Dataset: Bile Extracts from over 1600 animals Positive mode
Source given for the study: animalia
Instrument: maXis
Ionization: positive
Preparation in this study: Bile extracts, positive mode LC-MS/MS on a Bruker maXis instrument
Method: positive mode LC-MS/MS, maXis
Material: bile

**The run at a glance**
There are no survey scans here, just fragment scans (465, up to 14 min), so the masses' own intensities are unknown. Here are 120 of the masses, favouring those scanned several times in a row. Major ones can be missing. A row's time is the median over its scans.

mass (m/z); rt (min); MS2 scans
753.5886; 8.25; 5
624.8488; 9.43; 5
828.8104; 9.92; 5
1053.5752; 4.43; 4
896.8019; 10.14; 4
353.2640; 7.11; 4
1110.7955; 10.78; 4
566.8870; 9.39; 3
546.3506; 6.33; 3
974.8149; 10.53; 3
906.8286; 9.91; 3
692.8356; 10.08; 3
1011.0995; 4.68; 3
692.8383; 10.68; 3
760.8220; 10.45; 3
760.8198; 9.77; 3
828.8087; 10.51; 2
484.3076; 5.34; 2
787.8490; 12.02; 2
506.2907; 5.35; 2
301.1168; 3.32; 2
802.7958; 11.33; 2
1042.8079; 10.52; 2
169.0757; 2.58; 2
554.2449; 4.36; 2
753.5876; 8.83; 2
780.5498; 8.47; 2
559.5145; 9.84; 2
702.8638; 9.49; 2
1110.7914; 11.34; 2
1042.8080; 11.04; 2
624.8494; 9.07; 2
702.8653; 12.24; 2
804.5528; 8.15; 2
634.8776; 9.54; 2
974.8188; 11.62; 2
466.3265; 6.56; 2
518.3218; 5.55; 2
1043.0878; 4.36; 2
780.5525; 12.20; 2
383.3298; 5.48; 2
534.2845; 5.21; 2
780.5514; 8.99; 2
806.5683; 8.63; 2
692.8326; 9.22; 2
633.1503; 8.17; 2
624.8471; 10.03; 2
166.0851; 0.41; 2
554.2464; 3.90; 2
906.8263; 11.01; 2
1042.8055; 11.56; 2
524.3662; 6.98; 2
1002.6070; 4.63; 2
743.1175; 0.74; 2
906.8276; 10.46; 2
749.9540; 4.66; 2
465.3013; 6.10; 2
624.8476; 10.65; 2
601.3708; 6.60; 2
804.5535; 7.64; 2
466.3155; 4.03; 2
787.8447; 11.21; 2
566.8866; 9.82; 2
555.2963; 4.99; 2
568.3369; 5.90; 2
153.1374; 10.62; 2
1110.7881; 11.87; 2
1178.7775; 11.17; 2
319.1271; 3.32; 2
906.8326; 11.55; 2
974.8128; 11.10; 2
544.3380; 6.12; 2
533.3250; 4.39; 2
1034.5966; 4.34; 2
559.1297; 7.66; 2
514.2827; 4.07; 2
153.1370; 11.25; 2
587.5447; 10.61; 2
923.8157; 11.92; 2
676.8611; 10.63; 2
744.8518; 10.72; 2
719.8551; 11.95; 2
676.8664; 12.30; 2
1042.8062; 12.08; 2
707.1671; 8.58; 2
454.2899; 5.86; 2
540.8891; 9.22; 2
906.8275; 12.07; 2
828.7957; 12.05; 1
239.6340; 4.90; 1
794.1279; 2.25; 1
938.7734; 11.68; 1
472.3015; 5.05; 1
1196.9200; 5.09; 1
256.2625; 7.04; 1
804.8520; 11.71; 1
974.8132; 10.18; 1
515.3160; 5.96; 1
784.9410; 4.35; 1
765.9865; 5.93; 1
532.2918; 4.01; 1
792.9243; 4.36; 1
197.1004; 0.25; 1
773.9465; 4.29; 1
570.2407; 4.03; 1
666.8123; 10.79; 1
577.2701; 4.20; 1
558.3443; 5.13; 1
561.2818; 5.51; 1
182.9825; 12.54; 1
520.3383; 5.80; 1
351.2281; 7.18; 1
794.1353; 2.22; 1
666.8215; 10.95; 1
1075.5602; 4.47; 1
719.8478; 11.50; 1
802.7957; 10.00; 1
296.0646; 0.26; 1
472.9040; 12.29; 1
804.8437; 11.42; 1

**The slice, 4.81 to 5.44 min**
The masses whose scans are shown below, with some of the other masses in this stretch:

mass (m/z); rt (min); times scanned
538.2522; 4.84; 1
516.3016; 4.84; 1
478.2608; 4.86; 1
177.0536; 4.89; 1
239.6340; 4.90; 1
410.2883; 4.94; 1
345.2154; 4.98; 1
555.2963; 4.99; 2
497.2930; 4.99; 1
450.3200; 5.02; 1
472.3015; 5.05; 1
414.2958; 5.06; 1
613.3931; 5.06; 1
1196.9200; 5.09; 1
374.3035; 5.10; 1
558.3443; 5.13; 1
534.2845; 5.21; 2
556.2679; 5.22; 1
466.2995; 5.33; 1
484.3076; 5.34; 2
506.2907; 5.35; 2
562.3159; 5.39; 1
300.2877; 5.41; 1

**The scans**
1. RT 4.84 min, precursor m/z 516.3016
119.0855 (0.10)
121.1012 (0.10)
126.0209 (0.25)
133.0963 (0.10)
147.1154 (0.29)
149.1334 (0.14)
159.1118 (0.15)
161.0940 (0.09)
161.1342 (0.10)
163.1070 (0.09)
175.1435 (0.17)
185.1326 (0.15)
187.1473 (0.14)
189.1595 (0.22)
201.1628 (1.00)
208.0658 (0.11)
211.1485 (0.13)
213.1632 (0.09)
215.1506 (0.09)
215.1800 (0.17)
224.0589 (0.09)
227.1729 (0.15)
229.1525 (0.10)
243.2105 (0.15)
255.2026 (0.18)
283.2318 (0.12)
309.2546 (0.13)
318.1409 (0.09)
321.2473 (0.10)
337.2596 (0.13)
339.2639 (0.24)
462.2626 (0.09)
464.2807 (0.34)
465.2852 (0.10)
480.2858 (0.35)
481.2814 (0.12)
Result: Best ion formula, uncertain: C26H46NO7S+. Confidence 0.80. Likely class: Steroids and steroid derivatives.
Candidates for C26H45NO7S [M+H]+, with the chance of each: CC(CCC(=O)NCCS(=O)(=O)O)C1CCC2C3(O)CCC4CC(O)CCC4(C)C3CC(O)C12C 0.15; none of these 0.85
Peaks: 337.2596 C17H37O6+; 321.2473 C17H37O3S+; 309.2546 C23H33+; 243.2105 C18H27+; 224.0589 C7H14NO5S+; 215.1800 C16H23+; 213.1632 C16H21+; 211.1485 C16H19+; 201.1628 C15H21+; 187.1473 C14H19+; 185.1326 C14H17+; 161.1342 C9H21S+; 149.1334 C11H17+; 147.1154 C11H15+; 126.0209 C2H8NO3S+; 121.1012 C9H13+; 119.0855 C9H11+

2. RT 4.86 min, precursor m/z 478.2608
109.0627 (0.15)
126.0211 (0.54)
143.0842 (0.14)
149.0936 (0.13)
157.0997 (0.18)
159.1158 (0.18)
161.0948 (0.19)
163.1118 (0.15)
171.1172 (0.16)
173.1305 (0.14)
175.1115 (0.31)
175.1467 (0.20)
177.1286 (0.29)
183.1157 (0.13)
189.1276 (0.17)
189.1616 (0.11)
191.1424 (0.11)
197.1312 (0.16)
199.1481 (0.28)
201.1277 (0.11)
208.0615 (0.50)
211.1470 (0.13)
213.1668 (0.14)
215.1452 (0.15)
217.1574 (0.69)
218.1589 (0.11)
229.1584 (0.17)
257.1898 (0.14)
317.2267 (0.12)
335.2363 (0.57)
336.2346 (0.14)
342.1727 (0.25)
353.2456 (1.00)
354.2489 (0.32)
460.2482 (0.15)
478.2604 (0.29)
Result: Likely formula C26H39NO5S ([M+H]+, ion C26H40NO5S+). Confidence 0.90. Likely class: Steroids and steroid derivatives.
Candidates, with the chance of each: CC(CCC(=O)NCCS(=O)(=O)O)C1CCC2C3C=CC4=CC(=O)CCC4(C)C3CCC12C as [M+H]+ (in silico) 0.17; CC(CCC(=O)NCCS(=O)(=O)O)C1CCC2C3C(O)CC4=CC(=O)CCC4(C)C3CCC12C as [M+H-H2O]+ 0.06; none of these 0.77
Peaks: 478.2604 C26H40NO5S+ (precursor); 460.2482 C26H38NO4S+; 353.2456 C24H33O2+; 335.2363 C24H31O+; 257.1898 C18H25O+; 229.1584 C16H21O+; 217.1574 C15H21O+; 215.1452 C12H23OS+; 213.1668 C13H25S+; 211.1470 C16H19+; 201.1277 C14H17O+; 199.1481 C15H19+; 197.1312 C15H17+; 191.1424 C13H19O+; 189.1616 C14H21+; 189.1276 C13H17O+; 183.1157 C14H15+; 177.1286 C12H17O+; 175.1467 C13H19+; 175.1115 C12H15O+; 171.1172 C13H15+; 163.1118 C11H15O+; 161.0948 C11H13O+; 159.1158 C12H15+; 157.0997 C12H13+; 143.0842 C11H11+; 126.0211 C2H8NO3S+

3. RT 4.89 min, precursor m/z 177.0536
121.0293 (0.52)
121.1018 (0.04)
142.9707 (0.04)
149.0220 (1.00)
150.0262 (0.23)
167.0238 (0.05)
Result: [M+H-H2O]+ of C10H10O4; best candidate, uncertain: Monoethyl phthalate, CCOC(=O)c1ccccc1C(=O)O. Confidence 0.60. Likely class: Benzene and substituted derivatives.
Candidates for C10H10O4 [M+H-H2O]+, with the chance of each: Monoethyl phthalate, CCOC(=O)c1ccccc1C(=O)O 0.60; none of these 0.40
Peaks: 149.0220 C8H5O3+; 121.0293 C7H5O2+

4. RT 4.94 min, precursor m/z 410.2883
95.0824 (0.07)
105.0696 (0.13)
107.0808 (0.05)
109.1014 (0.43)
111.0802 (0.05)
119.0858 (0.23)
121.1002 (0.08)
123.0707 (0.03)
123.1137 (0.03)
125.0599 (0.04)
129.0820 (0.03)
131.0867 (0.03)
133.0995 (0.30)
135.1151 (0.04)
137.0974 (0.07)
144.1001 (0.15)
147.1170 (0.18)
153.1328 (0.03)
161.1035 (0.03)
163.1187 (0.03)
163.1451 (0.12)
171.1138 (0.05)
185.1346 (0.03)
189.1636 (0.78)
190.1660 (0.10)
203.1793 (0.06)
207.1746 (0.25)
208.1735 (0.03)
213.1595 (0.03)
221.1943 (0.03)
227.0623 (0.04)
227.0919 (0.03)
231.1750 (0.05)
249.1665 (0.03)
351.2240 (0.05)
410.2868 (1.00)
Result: Likely formula C23H39NO5 ([M+H]+, ion C23H40NO5+). Confidence 0.79.
Peaks: 410.2868 C23H40NO5+ (precursor); 231.1750 C16H23O+; 207.1746 C14H23O+; 203.1793 C15H23+; 189.1636 C14H21+; 147.1170 C11H15+; 144.1001 C7H14NO2+; 137.0974 C9H13O+; 135.1151 C10H15+; 133.0995 C10H13+; 131.0867 C10H11+; 125.0599 C7H9O2+; 121.1002 C9H13+; 119.0858 C9H11+; 111.0802 C7H11O+; 109.1014 C8H13+; 105.0696 C8H9+

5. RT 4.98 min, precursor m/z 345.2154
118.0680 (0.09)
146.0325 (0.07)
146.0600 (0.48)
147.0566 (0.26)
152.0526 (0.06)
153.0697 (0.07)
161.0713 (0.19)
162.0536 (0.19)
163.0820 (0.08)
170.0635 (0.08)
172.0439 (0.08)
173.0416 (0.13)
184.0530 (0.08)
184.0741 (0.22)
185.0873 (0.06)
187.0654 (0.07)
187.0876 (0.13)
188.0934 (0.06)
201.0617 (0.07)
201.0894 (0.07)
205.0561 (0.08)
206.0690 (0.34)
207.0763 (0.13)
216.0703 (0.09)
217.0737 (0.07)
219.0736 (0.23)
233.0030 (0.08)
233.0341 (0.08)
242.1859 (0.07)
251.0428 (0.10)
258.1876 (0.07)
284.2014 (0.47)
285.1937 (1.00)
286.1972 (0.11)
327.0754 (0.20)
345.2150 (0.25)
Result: Likely formula C20H28N2O3 ([M+H]+, ion C20H29N2O3+). Confidence 0.81.
Peaks: 345.2150 C20H29N2O3+ (precursor); 285.1937 C18H25N2O+; 284.2014 C19H26NO+; 207.0763 C10H11N2O3+; 201.0894 C13H13O2+; 187.0876 C11H11N2O+; 162.0536 C9H8NO2+; 161.0713 C9H9N2O+; 153.0697 C12H9+; 146.0600 C9H8NO+

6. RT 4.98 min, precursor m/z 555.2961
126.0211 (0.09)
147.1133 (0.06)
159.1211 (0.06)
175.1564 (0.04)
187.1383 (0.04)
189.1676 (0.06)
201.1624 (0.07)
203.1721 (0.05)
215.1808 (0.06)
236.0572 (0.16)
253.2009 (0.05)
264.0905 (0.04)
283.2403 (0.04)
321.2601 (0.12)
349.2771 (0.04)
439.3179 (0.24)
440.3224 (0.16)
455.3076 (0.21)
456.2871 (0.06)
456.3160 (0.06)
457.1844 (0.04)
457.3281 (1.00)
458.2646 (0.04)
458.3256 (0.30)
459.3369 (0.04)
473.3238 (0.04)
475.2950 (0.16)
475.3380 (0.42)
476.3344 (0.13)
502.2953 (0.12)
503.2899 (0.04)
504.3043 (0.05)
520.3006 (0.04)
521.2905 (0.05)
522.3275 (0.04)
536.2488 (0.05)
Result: Likely formula C27H48O8S ([M+Na]+, ion C27H48NaO8S+). Confidence 0.93. Likely class: Steroids and steroid derivatives.
Peaks: 475.3380 C27H48NaO5+; 473.3238 C27H46NaO5+; 457.3281 C27H46NaO4+; 457.1844 C20H34NaO8S+; 439.3179 C24H48NaO3S+; 349.2771 C19H41O3S+; 189.1676 C11H25S+; 159.1211 C9H19S+

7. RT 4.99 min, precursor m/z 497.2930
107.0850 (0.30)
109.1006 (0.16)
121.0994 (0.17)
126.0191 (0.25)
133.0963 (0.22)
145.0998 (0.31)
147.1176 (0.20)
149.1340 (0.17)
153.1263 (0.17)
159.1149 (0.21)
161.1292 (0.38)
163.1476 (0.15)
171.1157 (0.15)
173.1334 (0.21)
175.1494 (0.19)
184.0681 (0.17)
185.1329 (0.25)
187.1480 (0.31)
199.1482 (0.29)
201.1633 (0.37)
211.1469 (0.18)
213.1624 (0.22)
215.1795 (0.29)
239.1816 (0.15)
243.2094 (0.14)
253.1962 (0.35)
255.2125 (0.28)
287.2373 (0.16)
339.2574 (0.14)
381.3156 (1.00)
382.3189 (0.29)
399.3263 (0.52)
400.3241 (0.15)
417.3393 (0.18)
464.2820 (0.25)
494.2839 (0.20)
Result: Likely CC(CCCC(C)(O)COS(=O)(=O)O)C1CCC2C3C(O)CC4CC(O)CCC4(C)C3CC(O)C12C or a close isomer (C27H48O8S, [M+H-2H2O]+). Confidence 0.77. Likely class: Steroids and steroid derivatives.
Peaks: 417.3393 C27H45O3+; 399.3263 C27H43O2+; 381.3156 C24H45OS+; 243.2094 C18H27+; 239.1816 C15H27S+; 215.1795 C16H23+; 213.1624 C16H21+; 211.1469 C16H19+; 201.1633 C15H21+; 199.1482 C15H19+; 187.1480 C14H19+; 185.1329 C14H17+; 175.1494 C13H19+; 173.1334 C13H17+; 171.1157 C13H15+; 163.1476 C12H19+; 153.1263 C10H17O+; 147.1176 C11H15+; 145.0998 C11H13+; 109.1006 C8H13+; 107.0850 C8H11+

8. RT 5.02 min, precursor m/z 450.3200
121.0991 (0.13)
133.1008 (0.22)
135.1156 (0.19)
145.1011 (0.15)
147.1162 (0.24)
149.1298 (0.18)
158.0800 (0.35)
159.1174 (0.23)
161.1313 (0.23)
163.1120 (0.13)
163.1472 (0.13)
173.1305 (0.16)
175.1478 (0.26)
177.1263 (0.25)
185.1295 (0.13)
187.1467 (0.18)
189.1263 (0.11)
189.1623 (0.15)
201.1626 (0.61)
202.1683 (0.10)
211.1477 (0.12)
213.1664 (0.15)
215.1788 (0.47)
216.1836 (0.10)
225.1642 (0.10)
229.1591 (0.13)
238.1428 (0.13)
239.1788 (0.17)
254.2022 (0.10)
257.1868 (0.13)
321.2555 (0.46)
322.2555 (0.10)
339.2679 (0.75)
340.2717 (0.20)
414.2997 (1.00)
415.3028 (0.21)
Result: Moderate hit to Glycoursodeoxycholic acid, CC(CCC(=O)NCC(=O)O)C1CCC2C3C(O)CC4CC(O)CCC4(C)C3CCC12C; C26H43NO5 as [M+H]+. The formula is firmer than the structure. Ambiguous: glycodeoxycholic acid (CC(CCC(=O)NCC(=O)O)C1CCC2C3CCC4CC(O)CCC4(C)C3CC(O)C12C) fits too. Compound class: Steroids and steroid derivatives.
Peaks: 414.2997 C26H40NO3+; 339.2679 C24H35O+; 321.2555 C24H33+; 239.1788 C18H23+; 238.1428 C13H20NO3+; 229.1591 C16H21O+; 225.1642 C17H21+; 215.1788 C16H23+; 211.1477 C16H19+; 201.1626 C15H21+; 189.1623 C14H21+; 189.1263 C13H17O+; 187.1467 C14H19+; 177.1263 C12H17O+; 175.1478 C13H19+; 163.1120 C11H15O+; 161.1313 C12H17+; 159.1174 C12H15+; 158.0800 C7H12NO3+; 147.1162 C11H15+; 145.1011 C11H13+; 135.1156 C10H15+; 133.1008 C10H13+

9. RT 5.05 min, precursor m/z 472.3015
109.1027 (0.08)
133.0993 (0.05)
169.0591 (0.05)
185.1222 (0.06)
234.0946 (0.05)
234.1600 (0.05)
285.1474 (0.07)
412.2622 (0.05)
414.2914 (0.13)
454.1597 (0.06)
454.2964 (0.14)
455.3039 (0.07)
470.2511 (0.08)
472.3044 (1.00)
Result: Comes out with scan 8, and together they fit one molecule, C26H43NO5, as [M+H]+ there and [M+Na]+ here. That would make the ion C26H43NNaO5+.

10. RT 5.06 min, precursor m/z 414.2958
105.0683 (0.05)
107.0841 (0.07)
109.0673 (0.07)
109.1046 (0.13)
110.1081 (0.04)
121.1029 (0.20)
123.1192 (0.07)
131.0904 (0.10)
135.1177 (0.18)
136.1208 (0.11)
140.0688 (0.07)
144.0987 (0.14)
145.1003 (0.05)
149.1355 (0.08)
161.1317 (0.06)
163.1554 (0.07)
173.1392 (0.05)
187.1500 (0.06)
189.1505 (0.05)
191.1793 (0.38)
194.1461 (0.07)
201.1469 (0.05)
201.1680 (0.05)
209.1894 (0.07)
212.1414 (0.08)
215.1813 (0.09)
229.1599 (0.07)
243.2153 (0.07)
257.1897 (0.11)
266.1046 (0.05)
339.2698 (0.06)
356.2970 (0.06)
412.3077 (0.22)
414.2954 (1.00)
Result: Ion formula C26H40NO3+; adduct and structure open. A better scan would help confirm this.

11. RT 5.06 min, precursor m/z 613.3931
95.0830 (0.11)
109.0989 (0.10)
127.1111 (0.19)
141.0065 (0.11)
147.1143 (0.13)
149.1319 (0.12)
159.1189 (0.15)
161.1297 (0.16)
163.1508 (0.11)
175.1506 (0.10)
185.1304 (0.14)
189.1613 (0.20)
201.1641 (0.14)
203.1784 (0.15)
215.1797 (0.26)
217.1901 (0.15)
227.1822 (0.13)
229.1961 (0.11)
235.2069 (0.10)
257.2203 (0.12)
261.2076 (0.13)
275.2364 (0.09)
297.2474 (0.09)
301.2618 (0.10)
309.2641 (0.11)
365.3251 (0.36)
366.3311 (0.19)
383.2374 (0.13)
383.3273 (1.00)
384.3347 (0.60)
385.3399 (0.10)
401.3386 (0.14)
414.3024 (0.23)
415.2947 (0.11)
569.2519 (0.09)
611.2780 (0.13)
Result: Best ion formula, uncertain: C33H57O10+. Confidence 0.79. Likely class: Steroids and steroid derivatives.
Candidates for C33H56O10 [M+H]+, with the chance of each: cholestane-3,7,12,25-tetrol-3-glucuronide, CC(CCCC(C)(C)O)C1CCC2C3C(O)CC4CC(OC5OC(C(=O)O)C(O)C(O)C5O)CCC4(C)C3CC(O)C12C 0.23; none of these 0.77
Peaks: 401.3386 C27H45O2+; 383.3273 C27H43O+; 275.2364 C19H31O+; 261.2076 C14H29O4+; 235.2069 C16H27O+; 229.1961 C17H25+; 215.1797 C16H23+; 203.1784 C15H23+; 201.1641 C15H21+; 185.1304 C14H17+; 149.1319 C11H17+; 127.1111 C8H15O+

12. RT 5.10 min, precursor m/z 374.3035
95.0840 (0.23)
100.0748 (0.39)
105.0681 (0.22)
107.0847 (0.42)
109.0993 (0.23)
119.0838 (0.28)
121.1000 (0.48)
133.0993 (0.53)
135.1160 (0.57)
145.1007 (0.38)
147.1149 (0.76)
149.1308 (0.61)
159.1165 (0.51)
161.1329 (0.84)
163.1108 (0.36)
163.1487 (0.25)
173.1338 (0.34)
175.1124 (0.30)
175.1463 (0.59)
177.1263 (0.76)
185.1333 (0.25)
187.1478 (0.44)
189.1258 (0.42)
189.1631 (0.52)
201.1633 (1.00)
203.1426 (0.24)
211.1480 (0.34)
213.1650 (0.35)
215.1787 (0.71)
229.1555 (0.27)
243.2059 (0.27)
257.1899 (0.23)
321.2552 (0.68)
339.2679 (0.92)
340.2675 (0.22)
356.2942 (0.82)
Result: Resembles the [M+H-H2O]+ spectrum of glycodeoxycholic acid (CC(CCC(=O)NCC(=O)O)C1CCC2C3CCC4CC(O)CCC4(C)C3CC(O)C12C, m/z 432.3108); the precursor differs by -C2H2O2. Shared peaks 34, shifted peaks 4. That gives C24H40NO2+. The scaffold is a hypothesis.
Peaks: 356.2942 C24H38NO+; 339.2679 C24H35O+; 321.2552 C24H33+; 257.1899 C18H25O+; 215.1787 C16H23+; 213.1650 C16H21+; 203.1426 C14H19O+; 201.1633 C15H21+; 189.1631 C14H21+; 189.1258 C13H17O+; 187.1478 C14H19+; 185.1333 C14H17+; 177.1263 C12H17O+; 175.1463 C13H19+; 173.1338 C13H17+; 161.1329 C12H17+; 159.1165 C12H15+; 149.1308 C11H17+; 145.1007 C11H13+; 135.1160 C10H15+; 121.1000 C9H13+; 107.0847 C8H11+; 100.0748 C5H10NO+

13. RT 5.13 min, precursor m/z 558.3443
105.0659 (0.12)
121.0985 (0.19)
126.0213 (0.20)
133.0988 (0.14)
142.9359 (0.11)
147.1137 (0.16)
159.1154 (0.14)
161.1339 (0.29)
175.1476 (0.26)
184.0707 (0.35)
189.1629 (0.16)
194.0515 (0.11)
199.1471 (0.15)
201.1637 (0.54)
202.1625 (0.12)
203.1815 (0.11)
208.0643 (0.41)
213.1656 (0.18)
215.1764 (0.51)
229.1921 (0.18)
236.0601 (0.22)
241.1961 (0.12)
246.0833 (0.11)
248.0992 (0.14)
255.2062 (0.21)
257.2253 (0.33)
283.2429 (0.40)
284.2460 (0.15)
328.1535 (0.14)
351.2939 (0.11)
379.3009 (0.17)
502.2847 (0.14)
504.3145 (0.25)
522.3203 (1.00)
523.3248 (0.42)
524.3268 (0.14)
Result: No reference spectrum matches. No formula scored well. Neutral losses: 2 H2O to 522.3203, 3 H2O to 504.3145, C4H8 to 502.2847.

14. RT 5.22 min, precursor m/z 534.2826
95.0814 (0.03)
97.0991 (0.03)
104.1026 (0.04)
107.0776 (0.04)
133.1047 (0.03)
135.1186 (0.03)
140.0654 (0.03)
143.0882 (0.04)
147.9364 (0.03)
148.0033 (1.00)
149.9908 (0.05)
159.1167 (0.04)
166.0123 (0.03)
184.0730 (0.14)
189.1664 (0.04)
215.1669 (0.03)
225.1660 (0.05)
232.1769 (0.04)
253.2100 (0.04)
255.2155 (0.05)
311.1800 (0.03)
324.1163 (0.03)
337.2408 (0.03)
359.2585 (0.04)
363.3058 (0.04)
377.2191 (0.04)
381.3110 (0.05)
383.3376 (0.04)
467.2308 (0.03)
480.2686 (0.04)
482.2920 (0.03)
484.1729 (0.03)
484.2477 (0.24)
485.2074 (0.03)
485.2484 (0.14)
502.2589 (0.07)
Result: Best ion formula, uncertain: C27H45NNaO6S+. Confidence 0.84.
Peaks: 502.2589 C26H41NNaO5S+; 381.3110 C25H42NaO+; 255.2155 C16H31S+; 189.1664 C11H25S+; 143.0882 C8H15S+

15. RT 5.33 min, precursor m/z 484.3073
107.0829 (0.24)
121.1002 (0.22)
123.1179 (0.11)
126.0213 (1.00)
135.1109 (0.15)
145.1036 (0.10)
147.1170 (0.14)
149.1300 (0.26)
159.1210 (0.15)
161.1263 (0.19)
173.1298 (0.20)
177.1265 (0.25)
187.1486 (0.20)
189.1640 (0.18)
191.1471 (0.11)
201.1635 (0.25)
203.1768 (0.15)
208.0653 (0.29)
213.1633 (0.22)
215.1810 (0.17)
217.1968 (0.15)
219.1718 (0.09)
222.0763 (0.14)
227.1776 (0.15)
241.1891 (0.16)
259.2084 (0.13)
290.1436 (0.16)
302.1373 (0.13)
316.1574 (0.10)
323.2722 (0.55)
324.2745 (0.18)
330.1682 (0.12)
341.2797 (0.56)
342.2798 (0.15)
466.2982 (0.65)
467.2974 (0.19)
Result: Taurolithocholic acid, C26H45NO5S, [M+H]+, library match (level 2). SMILES CC(CCC(=O)NCCS(=O)(=O)O)C1CCC2C3CCC4CC(O)CCC4(C)C3CCC12C. Compound class: Steroids and steroid derivatives.
Peaks: 466.2982 C26H44NO4S+; 323.2722 C24H35+; 316.1574 C15H26NO4S+; 290.1436 C13H24NO4S+; 227.1776 C17H23+; 222.0763 C11H12NO4+; 213.1633 C16H21+; 208.0653 C7H14NO4S+ (piece *C(C)CCC(=O)NCCS(=O)(=O)O); 201.1635 C15H21+; 191.1471 C10H23OS+; 189.1640 C14H21+; 187.1486 C14H19+; 177.1265 C12H17O+; 159.1210 C9H19S+; 147.1170 C11H15+; 126.0213 C2H8NO3S+; 121.1002 C9H13+

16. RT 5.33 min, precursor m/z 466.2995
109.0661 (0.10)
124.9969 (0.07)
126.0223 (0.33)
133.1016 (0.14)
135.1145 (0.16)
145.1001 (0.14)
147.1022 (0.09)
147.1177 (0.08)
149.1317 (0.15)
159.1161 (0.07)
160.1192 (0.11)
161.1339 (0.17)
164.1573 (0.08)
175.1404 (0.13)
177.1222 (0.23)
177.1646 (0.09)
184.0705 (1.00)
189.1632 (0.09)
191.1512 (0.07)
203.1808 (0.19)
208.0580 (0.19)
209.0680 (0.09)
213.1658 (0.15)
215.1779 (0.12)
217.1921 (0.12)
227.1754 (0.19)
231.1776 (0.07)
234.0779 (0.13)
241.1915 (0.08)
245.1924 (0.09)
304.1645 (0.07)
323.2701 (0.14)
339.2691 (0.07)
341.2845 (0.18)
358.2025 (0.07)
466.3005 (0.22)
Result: Elutes with scan 15, and the two masses fit one molecule, C26H45NO5S, as [M+H]+ there and [M+H-H2O]+ here. Going by this scan only: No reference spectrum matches. No formula scored well. Low-mass fragments fit 133.1016 C10H13+, 109.0661 C7H9O+.

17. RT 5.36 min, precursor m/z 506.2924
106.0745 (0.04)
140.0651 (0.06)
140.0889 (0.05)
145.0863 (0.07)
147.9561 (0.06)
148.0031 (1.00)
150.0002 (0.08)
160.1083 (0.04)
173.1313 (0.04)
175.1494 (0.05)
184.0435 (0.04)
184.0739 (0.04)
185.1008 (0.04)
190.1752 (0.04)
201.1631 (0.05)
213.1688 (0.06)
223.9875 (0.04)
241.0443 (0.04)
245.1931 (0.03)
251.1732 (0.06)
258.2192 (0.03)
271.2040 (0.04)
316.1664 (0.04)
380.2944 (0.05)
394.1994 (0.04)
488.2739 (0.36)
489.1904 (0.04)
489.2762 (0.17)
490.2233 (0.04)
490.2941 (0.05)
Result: Elutes with scan 15, and together they fit one molecule, C26H45NO5S, as [M+H]+ there and [M+Na]+ here. That would make the ion C26H45NNaO5S+.
Candidates for C26H45NO5S [M+Na]+, with the chance of each: CC(CCC(=O)NCCS(=O)(=O)O)C1CCC2C3C(O)CC4CCCCC4(C)C3CCC12C 0.08; CC(CCC(=O)NCCS(=O)(=O)O)C1CCC2C3CCC4CC(O)CCC4(C)C3CC(C)C12 0.04; none of these 0.88
Peaks: 394.1994 C19H33NNaO4S+; 213.1688 C13H25S+; 201.1631 C15H21+; 185.1008 C10H17OS+; 175.1494 C13H19+; 150.0002 C7H4NOS+; 145.0863 C7H13O3+

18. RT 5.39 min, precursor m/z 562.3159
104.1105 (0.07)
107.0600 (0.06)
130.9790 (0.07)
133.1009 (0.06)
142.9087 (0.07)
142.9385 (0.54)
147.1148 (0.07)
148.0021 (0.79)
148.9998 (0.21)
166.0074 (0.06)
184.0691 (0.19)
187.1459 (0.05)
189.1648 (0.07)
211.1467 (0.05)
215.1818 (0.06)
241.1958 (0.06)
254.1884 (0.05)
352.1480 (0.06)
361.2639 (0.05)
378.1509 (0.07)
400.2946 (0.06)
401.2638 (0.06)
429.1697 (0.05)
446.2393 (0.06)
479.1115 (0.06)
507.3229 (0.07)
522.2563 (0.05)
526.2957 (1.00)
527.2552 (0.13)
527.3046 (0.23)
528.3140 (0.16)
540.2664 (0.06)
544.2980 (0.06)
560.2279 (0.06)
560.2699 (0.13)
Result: Best ion formula, uncertain: C29H49NNaO6S+. Confidence 0.54.
Peaks: 401.2638 C23H38NaO4+; 215.1818 C13H27S+; 189.1648 C14H21+; 133.1009 C10H13+; 130.9790 C4H3O3S+

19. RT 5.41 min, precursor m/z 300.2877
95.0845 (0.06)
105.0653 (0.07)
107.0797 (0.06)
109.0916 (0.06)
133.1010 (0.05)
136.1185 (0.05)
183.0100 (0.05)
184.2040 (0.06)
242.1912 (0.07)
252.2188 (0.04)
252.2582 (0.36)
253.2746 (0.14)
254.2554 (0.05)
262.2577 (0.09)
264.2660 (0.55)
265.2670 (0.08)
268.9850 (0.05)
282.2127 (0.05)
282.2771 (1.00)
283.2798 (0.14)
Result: Likely formula C18H37NO2 ([M+H]+, ion C18H38NO2+). A better scan would help confirm this. Confidence 0.84.
Peaks: 282.2771 C18H36NO+; 264.2660 C18H34N+; 184.2040 C12H26N+; 133.1010 C10H13+; 95.0845 C7H11+

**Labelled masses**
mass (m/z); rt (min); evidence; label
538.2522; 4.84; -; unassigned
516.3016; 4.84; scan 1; tentatively C26H46NO7S+
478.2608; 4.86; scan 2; probably C26H39NO5S [M+H]+
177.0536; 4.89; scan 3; tentatively Monoethyl phthalate, C10H10O4 [M+H-H2O]+, usually a lab contaminant
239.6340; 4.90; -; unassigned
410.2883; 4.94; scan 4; probably C23H39NO5 [M+H]+
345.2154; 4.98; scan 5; probably C20H28N2O3 [M+H]+
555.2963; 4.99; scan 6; probably C27H48O8S [M+Na]+
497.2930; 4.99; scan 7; likely CC(CCCC(C)(O)COS(=O)(=O)O)C1CCC2C3C(O)CC4CC(O)CCC4(C)C3CC(O)C12C or an isomer, C27H48O8S [M+H-2H2O]+
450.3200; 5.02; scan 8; tentatively Glycoursodeoxycholic acid or an isomer, C26H43NO5 [M+H]+
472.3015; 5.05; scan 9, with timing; probably [M+Na]+ of the molecule that gives 450.3200 (tentatively Glycoursodeoxycholic acid or an isomer)
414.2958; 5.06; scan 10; probably C26H40NO3+
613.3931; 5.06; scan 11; tentatively C33H57O10+
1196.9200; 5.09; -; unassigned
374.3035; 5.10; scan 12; C24H40NO2+
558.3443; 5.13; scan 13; unassigned
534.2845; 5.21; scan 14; tentatively C27H45NNaO6S+
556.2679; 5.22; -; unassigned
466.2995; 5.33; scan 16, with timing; probably [M+H-H2O]+ of the molecule that gives 484.3076 (putatively Taurolithocholic acid)
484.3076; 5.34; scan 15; putatively Taurolithocholic acid, C26H45NO5S [M+H]+
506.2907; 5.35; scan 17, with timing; probably [M+Na]+ of the molecule that gives 484.3076 (putatively Taurolithocholic acid)
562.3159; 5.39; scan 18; tentatively C29H49NNaO6S+
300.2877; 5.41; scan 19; probably C18H37NO2 [M+H]+

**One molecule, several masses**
- At 5.02 min, 2 masses probably come from one molecule, tentatively Glycoursodeoxycholic acid or an isomer (C26H43NO5): 450.3200 [M+H]+ and 472.3015 [M+Na]+.
- At 5.34 min, 3 masses probably come from one molecule, putatively Taurolithocholic acid (C26H45NO5S): 484.3076 [M+H]+, 506.2907 [M+Na]+ and 466.2995 [M+H-H2O]+.